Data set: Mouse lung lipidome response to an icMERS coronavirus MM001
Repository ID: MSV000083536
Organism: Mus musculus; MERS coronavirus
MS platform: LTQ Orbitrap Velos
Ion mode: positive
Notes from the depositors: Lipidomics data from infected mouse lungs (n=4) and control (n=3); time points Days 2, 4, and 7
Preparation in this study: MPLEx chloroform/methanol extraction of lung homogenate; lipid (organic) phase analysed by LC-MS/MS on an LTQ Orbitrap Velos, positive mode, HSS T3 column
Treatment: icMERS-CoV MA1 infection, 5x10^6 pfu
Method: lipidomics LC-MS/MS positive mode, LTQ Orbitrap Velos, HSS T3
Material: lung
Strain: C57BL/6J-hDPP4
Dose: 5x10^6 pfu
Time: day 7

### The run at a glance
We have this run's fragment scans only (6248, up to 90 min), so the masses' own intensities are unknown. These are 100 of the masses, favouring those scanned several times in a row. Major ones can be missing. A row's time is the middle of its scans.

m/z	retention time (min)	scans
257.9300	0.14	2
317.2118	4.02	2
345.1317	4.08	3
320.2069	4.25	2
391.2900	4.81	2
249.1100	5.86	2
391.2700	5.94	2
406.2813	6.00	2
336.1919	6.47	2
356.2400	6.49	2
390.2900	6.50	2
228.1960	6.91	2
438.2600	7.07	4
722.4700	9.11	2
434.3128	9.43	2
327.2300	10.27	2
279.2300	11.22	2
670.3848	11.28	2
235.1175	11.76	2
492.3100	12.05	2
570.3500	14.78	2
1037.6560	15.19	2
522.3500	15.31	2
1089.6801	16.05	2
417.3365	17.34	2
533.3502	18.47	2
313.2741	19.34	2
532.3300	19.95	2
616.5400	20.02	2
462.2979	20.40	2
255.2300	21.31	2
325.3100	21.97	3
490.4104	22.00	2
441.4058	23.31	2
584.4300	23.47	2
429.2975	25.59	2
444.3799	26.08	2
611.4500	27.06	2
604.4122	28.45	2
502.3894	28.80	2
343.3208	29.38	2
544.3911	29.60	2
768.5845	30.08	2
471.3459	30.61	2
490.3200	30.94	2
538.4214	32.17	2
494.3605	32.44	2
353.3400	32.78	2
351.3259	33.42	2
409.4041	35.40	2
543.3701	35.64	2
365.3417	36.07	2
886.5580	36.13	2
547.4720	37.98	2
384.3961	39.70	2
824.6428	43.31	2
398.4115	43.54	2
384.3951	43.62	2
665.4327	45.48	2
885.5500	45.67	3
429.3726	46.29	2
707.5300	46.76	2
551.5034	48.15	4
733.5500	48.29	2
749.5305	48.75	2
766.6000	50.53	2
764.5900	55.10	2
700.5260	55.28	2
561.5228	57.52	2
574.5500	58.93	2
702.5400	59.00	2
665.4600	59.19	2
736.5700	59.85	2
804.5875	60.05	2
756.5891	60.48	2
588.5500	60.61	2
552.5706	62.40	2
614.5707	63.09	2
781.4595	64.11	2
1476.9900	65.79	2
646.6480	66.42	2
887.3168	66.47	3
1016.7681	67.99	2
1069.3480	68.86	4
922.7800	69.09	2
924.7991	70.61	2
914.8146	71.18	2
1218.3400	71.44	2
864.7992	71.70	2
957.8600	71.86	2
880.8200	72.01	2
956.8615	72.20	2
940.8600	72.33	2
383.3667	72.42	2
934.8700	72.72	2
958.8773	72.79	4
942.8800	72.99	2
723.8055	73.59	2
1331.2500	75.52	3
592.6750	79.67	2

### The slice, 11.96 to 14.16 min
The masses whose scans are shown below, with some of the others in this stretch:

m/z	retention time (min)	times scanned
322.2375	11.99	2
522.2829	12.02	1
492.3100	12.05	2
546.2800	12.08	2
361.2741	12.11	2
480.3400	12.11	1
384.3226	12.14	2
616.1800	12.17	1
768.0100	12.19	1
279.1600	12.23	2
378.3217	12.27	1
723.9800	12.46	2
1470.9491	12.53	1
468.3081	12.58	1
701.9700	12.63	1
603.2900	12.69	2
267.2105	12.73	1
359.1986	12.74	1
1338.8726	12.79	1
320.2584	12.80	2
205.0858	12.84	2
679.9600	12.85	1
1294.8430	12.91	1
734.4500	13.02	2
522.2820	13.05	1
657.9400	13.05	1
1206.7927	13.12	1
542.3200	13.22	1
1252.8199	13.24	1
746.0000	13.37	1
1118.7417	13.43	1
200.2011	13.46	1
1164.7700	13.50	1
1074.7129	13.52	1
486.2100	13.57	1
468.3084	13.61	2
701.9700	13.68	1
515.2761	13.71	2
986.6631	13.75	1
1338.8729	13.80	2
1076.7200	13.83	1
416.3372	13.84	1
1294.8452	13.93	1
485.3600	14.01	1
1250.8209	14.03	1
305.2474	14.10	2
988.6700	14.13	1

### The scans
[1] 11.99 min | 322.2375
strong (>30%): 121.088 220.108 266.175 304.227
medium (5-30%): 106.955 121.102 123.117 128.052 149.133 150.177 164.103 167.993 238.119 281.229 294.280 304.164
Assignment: Ion C19H32NO3+, likely [M+H]+ of C19H31NO3; structure open.
Assigned peaks: 121.088 C8H11N+•; 121.102 C9H13+; 123.117 C9H15+ (loss of C10H17NO3); 149.133 C11H17+ (loss of C8H15NO3); 266.175 C15H24NO3+ (loss of C4H8); 304.227 C19H30NO2+ (loss of H2O)

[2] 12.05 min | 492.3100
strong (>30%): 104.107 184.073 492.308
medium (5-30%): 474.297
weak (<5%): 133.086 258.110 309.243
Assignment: Level 3: LPC 16:2 | C24H46NO7P | [M+H]+.
Assigned peaks: 104.107 C5H14NO+; 184.073 C5H15NO4P+; 474.297 C24H45NO6P+ (loss of H2O); 492.308 C24H47NO7P+ precursor

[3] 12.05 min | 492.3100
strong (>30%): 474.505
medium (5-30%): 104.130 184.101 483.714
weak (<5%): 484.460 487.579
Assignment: Composition C24H47NO7P+; not identified further. This scan alone may not settle the call. Much of the strong signal is not assigned to this ion.

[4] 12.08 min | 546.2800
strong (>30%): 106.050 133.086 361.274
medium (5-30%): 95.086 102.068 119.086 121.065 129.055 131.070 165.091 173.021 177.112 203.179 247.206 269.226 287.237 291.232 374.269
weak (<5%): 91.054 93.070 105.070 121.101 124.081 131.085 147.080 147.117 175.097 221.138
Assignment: Lipid LPS 20:4 (C26H44NO9P, [M+H]+); chains and positions are not fixed.
Assigned peaks: 91.054 C7H7+; 93.070 C7H9+; 95.086 C7H11+; 105.070 C8H9+; 106.050 C3H8NO3+; 119.086 C9H11+; 121.065 C8H9O+; 121.101 C9H13+; 129.055 C6H9O3+; 131.070 C6H11O3+; 133.086 C6H13O3+; 147.080 C10H11O+; 165.091 C10H13O2+; 173.021 C3H10O6P+; 175.097 C8H15O4+; 177.112 C8H17O4+; 203.179 C15H23+; 221.138 C10H21O5+; 247.206 C17H27O+; 269.226 C20H29+; 287.237 C20H31O+; 291.232 C19H31O2+; 361.274 C23H37O3+ (loss of C3H8NO6P); 374.269 C23H36NO3+ (loss of C3H9O6P)

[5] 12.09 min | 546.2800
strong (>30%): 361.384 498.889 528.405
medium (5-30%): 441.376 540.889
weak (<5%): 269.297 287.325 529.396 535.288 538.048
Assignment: Composition C26H45NO9P+; not identified further. This scan alone may not settle the call. Much of the strong signal is not assigned to this ion.

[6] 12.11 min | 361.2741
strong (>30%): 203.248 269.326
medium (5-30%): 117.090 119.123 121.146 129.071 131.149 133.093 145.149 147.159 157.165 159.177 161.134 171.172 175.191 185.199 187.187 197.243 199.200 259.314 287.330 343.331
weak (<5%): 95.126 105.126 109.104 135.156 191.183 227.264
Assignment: Ion formula probably C23H37O3+. Much of the strong signal is not assigned to this ion.

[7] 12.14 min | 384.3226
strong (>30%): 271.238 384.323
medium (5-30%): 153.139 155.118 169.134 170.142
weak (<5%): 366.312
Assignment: Ranked ion formulas (unconfirmed): C21H42N3O3+, score 0.76. Top candidate: [M+H]+ of C21H41N3O3. Assuming C21H42N3O3+: assigned product ions: 366.312 C21H40N3O2+, 271.238 C15H31N2O2+, 169.134 C9H17N2O+, 155.118 C8H15N2O+, 153.139 C9H17N2+. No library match.

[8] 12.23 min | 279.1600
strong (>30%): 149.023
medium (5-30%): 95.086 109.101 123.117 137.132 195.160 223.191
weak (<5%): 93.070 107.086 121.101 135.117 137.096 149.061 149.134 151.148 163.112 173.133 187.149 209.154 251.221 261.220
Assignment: Ion C16H23O4+, likely [M+H]+ of C16H22O4; structure open.
Structure candidates for C16H22O4 [M+H]+, most likely first: Dibutyl phthalate, CCCCOC(=O)c1ccccc1C(=O)OCCCC, p=28%; Diisobutyl phthalate, CC(C)COC(=O)c1ccccc1C(=O)OCC(C)C, p=15%; Octyl hydrogen phthalate, CCCCCCCCOC(=O)c1ccccc1C(=O)O, p=9%; MEHP, CCCCC(CC)COC(=O)c1ccccc1C(=O)O, p=8%; something else, p=40%
Assigned peaks: 95.086 C7H11+ (loss of C9H12O4); 109.101 C8H13+ (loss of C8H10O4); 123.117 C9H15+ (loss of C7H8O4); 137.132 C10H17+ (loss of C6H6O4); 149.023 C8H5O3+ (loss of C8H18O)

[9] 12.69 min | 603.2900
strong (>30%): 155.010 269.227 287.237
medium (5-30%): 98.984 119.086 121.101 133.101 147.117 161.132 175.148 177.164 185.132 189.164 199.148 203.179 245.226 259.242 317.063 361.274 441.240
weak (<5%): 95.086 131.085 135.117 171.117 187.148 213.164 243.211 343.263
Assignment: Ion formula probably C29H48O11P+.
Assigned peaks: 95.086 C7H11+; 98.984 H4O4P+; 119.086 C9H11+; 121.101 C9H13+; 131.085 C10H11+; 133.101 C10H13+; 135.117 C10H15+; 147.117 C11H15+; 155.010 C3H8O5P+; 161.132 C12H17+; 171.117 C13H15+; 175.148 C13H19+; 177.164 C13H21+; 185.132 C14H17+; 189.164 C14H21+; 199.148 C15H19+; 203.179 C15H23+; 243.211 C18H27+; 245.226 C18H29+; 259.242 C19H31+; 269.227 C20H29+; 287.237 C20H31O+; 317.063 C9H18O10P+; 361.274 C23H37O3+; 441.240 C23H38O6P+ (loss of C6H10O5)

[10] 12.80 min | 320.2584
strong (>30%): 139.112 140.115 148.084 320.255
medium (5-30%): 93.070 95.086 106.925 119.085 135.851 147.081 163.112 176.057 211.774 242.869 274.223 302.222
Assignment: Low-mass fragments fit 119.085 C9H11+, 95.086 C7H11+, 93.070 C7H9+. No formula scored well. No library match.

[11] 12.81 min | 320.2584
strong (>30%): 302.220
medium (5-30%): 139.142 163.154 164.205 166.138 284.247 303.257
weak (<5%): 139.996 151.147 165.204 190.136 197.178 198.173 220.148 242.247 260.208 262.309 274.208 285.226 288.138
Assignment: Ion formula probably C20H34NO2+. Much of the strong signal is not assigned to this ion.

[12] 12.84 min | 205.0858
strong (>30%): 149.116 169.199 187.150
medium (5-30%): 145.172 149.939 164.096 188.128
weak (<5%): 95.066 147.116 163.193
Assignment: Ion formula probably C12H13O3+. This scan alone may not settle the call. Much of the strong signal is not assigned to this ion.

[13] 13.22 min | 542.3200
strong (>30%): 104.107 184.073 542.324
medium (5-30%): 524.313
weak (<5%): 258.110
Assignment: Probably LPC 20:5, C28H48NO7P, as [M+H]+.
Assigned peaks: 104.107 C5H14NO+; 184.073 C5H15NO4P+; 524.313 C28H47NO6P+ (loss of H2O); 542.324 C28H49NO7P+ precursor

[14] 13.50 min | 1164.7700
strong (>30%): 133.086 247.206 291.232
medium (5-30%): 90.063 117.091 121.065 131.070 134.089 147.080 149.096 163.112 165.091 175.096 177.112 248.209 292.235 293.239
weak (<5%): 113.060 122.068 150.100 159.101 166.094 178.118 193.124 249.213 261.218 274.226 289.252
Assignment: [M+NH4]+ of C57H108O22; best candidate, uncertain: CCCCCCCCCc1ccc(OCCOCCOCCOCCOCCOCCOCCOCCOCCOCCOCCOCCOCCOCCOCCOCCOCCOCCOCCOCCOCCO)cc1. The selected precursor is its M+2 isotope peak.

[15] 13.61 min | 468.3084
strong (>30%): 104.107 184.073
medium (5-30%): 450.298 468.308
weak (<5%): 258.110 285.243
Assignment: [M+H]+ of LPC 14:0, C22H46NO7P (rule-based lipid annotation). The spectrum gives chain length, not branching or attachment site.
Assigned peaks: 104.107 C5H14NO+; 184.073 C5H15NO4P+; 285.243 C17H33O3+ (loss of C5H14NO4P); 450.298 C22H45NO6P+ (loss of H2O); 468.308 C22H47NO7P+ precursor

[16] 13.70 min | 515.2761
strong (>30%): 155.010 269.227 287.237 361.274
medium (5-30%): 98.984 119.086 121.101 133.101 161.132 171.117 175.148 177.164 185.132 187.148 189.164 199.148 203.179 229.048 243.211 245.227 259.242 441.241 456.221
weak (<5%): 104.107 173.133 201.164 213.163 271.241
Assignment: Ion formula probably C26H44O8P+.
Assigned peaks: 98.984 H4O4P+; 119.086 C9H11+; 121.101 C9H13+; 133.101 C10H13+; 155.010 C3H8O5P+; 161.132 C12H17+; 171.117 C13H15+; 173.133 C13H17+; 175.148 C13H19+; 177.164 C13H21+; 185.132 C14H17+; 187.148 C14H19+; 189.164 C14H21+; 199.148 C15H19+; 201.164 C15H21+; 203.179 C15H23+; 213.163 C16H21+; 229.048 C6H14O7P+; 243.211 C18H27+; 245.227 C18H29+; 259.242 C19H31+; 269.227 C20H29+; 271.241 C20H31+; 287.237 C20H31O+; 361.274 C23H37O3+ (loss of C3H7O5P); 441.241 C23H38O6P+ (loss of C3H6O2)

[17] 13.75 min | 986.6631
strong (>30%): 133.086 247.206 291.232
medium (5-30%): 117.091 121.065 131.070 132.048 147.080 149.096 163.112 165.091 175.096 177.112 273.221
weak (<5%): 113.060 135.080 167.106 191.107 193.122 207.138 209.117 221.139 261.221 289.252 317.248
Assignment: Tentatively CCCCCCCCCc1ccc(OCCOCCOCCOCCOCCOCCOCCOCCOCCOCCOCCOCCOCCOCCOCCOCCOCCO)cc1 or a related isomer (C49H92O18, [M+NH4]+).
Structure candidates for C49H92O18 [M+NH4]+, most likely first: CCCCCCCCCc1ccc(OCCOCCOCCOCCOCCOCCOCCOCCOCCOCCOCCOCCOCCOCCOCCOCCOCCO)cc1, p=43%; something else, p=57%
Assigned peaks: 117.091 C6H13O2+; 121.065 C8H9O+; 131.070 C6H11O3+; 133.086 C6H13O3+; 147.080 C10H11O+; 149.096 C10H13O+; 163.112 C11H15O+; 165.091 C10H13O2+; 175.096 C8H15O4+; 177.112 C8H17O4+; 191.107 C12H15O2+; 209.117 C12H17O3+; 247.206 C17H27O+; 273.221 C19H29O+; 289.252 C20H33O+; 291.232 C19H31O2+

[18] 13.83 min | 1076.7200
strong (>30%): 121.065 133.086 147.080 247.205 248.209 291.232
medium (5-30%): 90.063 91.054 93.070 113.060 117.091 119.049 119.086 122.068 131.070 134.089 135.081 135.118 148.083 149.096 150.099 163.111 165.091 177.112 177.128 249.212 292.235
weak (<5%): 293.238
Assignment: Low-mass fragments fit 135.118 C10H15+, 119.086 C9H11+, 93.070 C7H9+, 91.054 C7H7+. No formula scored well. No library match.

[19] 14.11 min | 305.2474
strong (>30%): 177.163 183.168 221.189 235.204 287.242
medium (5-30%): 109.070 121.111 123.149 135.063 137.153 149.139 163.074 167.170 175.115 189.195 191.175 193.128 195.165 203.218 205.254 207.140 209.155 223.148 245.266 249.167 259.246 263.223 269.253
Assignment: Composition C20H33O2+; not identified further. Much of the strong signal is not assigned to this ion.

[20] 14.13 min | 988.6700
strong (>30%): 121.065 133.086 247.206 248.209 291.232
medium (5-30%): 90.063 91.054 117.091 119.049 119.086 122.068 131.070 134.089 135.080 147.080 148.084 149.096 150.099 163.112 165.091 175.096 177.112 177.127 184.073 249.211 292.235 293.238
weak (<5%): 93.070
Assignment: Low-mass fragments fit 119.086 C9H11+, 91.054 C7H7+. No formula scored well. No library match.

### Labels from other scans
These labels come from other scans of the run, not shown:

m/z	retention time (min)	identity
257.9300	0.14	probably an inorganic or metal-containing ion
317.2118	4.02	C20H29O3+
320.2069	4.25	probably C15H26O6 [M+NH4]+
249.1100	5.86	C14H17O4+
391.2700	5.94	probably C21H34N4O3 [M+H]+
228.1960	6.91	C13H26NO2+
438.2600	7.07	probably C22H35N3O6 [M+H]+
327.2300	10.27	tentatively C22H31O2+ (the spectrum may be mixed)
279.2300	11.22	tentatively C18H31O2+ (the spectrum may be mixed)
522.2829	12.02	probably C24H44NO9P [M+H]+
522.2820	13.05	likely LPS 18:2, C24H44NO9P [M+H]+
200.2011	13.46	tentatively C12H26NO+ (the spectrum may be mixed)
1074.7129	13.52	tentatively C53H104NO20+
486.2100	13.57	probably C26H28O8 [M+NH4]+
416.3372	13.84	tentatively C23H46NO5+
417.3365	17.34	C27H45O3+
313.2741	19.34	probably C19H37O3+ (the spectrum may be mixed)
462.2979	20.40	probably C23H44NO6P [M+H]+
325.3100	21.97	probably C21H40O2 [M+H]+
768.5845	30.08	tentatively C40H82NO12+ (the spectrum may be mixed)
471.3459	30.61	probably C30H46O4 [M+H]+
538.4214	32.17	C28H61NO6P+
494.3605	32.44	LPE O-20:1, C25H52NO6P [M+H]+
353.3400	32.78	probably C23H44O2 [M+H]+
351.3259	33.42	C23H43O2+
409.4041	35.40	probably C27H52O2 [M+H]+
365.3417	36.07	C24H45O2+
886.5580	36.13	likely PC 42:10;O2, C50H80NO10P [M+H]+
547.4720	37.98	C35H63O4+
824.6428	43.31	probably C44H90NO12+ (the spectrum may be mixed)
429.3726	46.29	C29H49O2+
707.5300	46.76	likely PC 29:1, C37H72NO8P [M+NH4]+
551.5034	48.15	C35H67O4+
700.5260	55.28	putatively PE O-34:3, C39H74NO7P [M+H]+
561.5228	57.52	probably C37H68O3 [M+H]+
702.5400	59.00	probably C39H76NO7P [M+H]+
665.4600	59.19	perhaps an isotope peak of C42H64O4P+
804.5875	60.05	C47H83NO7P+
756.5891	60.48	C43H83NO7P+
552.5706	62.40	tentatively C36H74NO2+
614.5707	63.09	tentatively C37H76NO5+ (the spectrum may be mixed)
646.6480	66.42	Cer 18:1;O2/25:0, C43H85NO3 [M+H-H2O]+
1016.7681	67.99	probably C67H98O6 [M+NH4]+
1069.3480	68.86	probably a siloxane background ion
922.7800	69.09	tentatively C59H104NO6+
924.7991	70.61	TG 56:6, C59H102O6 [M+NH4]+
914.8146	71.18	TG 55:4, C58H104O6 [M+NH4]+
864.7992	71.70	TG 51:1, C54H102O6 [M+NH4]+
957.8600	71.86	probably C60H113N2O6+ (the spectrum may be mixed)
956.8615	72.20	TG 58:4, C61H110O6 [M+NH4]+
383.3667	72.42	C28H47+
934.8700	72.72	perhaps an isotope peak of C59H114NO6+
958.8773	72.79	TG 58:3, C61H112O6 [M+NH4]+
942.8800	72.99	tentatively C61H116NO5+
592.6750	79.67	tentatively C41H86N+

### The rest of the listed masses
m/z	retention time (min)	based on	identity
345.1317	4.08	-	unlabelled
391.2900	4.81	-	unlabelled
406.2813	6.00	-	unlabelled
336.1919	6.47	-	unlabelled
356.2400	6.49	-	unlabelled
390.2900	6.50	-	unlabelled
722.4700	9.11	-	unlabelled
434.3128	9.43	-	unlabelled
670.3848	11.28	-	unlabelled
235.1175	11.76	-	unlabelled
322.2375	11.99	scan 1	probably C19H31NO3 [M+H]+
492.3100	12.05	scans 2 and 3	LPC 16:2, C24H46NO7P [M+H]+
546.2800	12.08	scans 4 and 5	LPS 20:4, C26H44NO9P [M+H]+
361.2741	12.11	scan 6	tentatively C23H37O3+ (the spectrum may be mixed)
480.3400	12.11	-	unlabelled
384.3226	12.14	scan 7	unlabelled
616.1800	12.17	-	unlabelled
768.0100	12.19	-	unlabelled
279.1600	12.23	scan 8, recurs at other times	probably C16H22O4 [M+H]+ (perhaps background, or a peak's tail)
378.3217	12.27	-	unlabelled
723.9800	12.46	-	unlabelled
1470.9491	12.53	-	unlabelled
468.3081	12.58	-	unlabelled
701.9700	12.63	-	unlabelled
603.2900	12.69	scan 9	tentatively C29H48O11P+
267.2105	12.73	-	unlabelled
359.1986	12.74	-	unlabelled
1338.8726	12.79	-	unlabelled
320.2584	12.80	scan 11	tentatively C20H34NO2+ (the spectrum may be mixed)
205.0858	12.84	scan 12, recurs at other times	tentatively C12H13O3+ (the spectrum may be mixed) (perhaps background, or a peak's tail)
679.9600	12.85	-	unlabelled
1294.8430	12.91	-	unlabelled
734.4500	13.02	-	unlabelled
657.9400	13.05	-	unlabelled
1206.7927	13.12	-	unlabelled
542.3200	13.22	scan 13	likely LPC 20:5, C28H48NO7P [M+H]+
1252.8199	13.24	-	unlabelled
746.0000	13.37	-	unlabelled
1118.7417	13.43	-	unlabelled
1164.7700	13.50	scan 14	perhaps an isotope peak of C57H112NO22+
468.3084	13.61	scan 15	LPC 14:0, C22H46NO7P [M+H]+
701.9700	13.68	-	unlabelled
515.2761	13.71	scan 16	tentatively C26H44O8P+
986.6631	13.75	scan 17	tentatively CCCCCCCCCc1ccc(OCCOCCOCCOCCOCCOCCOCCOCCOCCOCCOCCOCCOCCOCCOCCOCCOCCO)cc1 or an isomer, C49H92O18 [M+NH4]+, usually a lab contaminant
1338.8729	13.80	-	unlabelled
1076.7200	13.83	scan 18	unlabelled
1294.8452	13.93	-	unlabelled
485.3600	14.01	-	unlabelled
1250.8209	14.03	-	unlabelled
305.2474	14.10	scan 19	probably C20H33O2+ (the spectrum may be mixed)
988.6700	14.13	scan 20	unlabelled
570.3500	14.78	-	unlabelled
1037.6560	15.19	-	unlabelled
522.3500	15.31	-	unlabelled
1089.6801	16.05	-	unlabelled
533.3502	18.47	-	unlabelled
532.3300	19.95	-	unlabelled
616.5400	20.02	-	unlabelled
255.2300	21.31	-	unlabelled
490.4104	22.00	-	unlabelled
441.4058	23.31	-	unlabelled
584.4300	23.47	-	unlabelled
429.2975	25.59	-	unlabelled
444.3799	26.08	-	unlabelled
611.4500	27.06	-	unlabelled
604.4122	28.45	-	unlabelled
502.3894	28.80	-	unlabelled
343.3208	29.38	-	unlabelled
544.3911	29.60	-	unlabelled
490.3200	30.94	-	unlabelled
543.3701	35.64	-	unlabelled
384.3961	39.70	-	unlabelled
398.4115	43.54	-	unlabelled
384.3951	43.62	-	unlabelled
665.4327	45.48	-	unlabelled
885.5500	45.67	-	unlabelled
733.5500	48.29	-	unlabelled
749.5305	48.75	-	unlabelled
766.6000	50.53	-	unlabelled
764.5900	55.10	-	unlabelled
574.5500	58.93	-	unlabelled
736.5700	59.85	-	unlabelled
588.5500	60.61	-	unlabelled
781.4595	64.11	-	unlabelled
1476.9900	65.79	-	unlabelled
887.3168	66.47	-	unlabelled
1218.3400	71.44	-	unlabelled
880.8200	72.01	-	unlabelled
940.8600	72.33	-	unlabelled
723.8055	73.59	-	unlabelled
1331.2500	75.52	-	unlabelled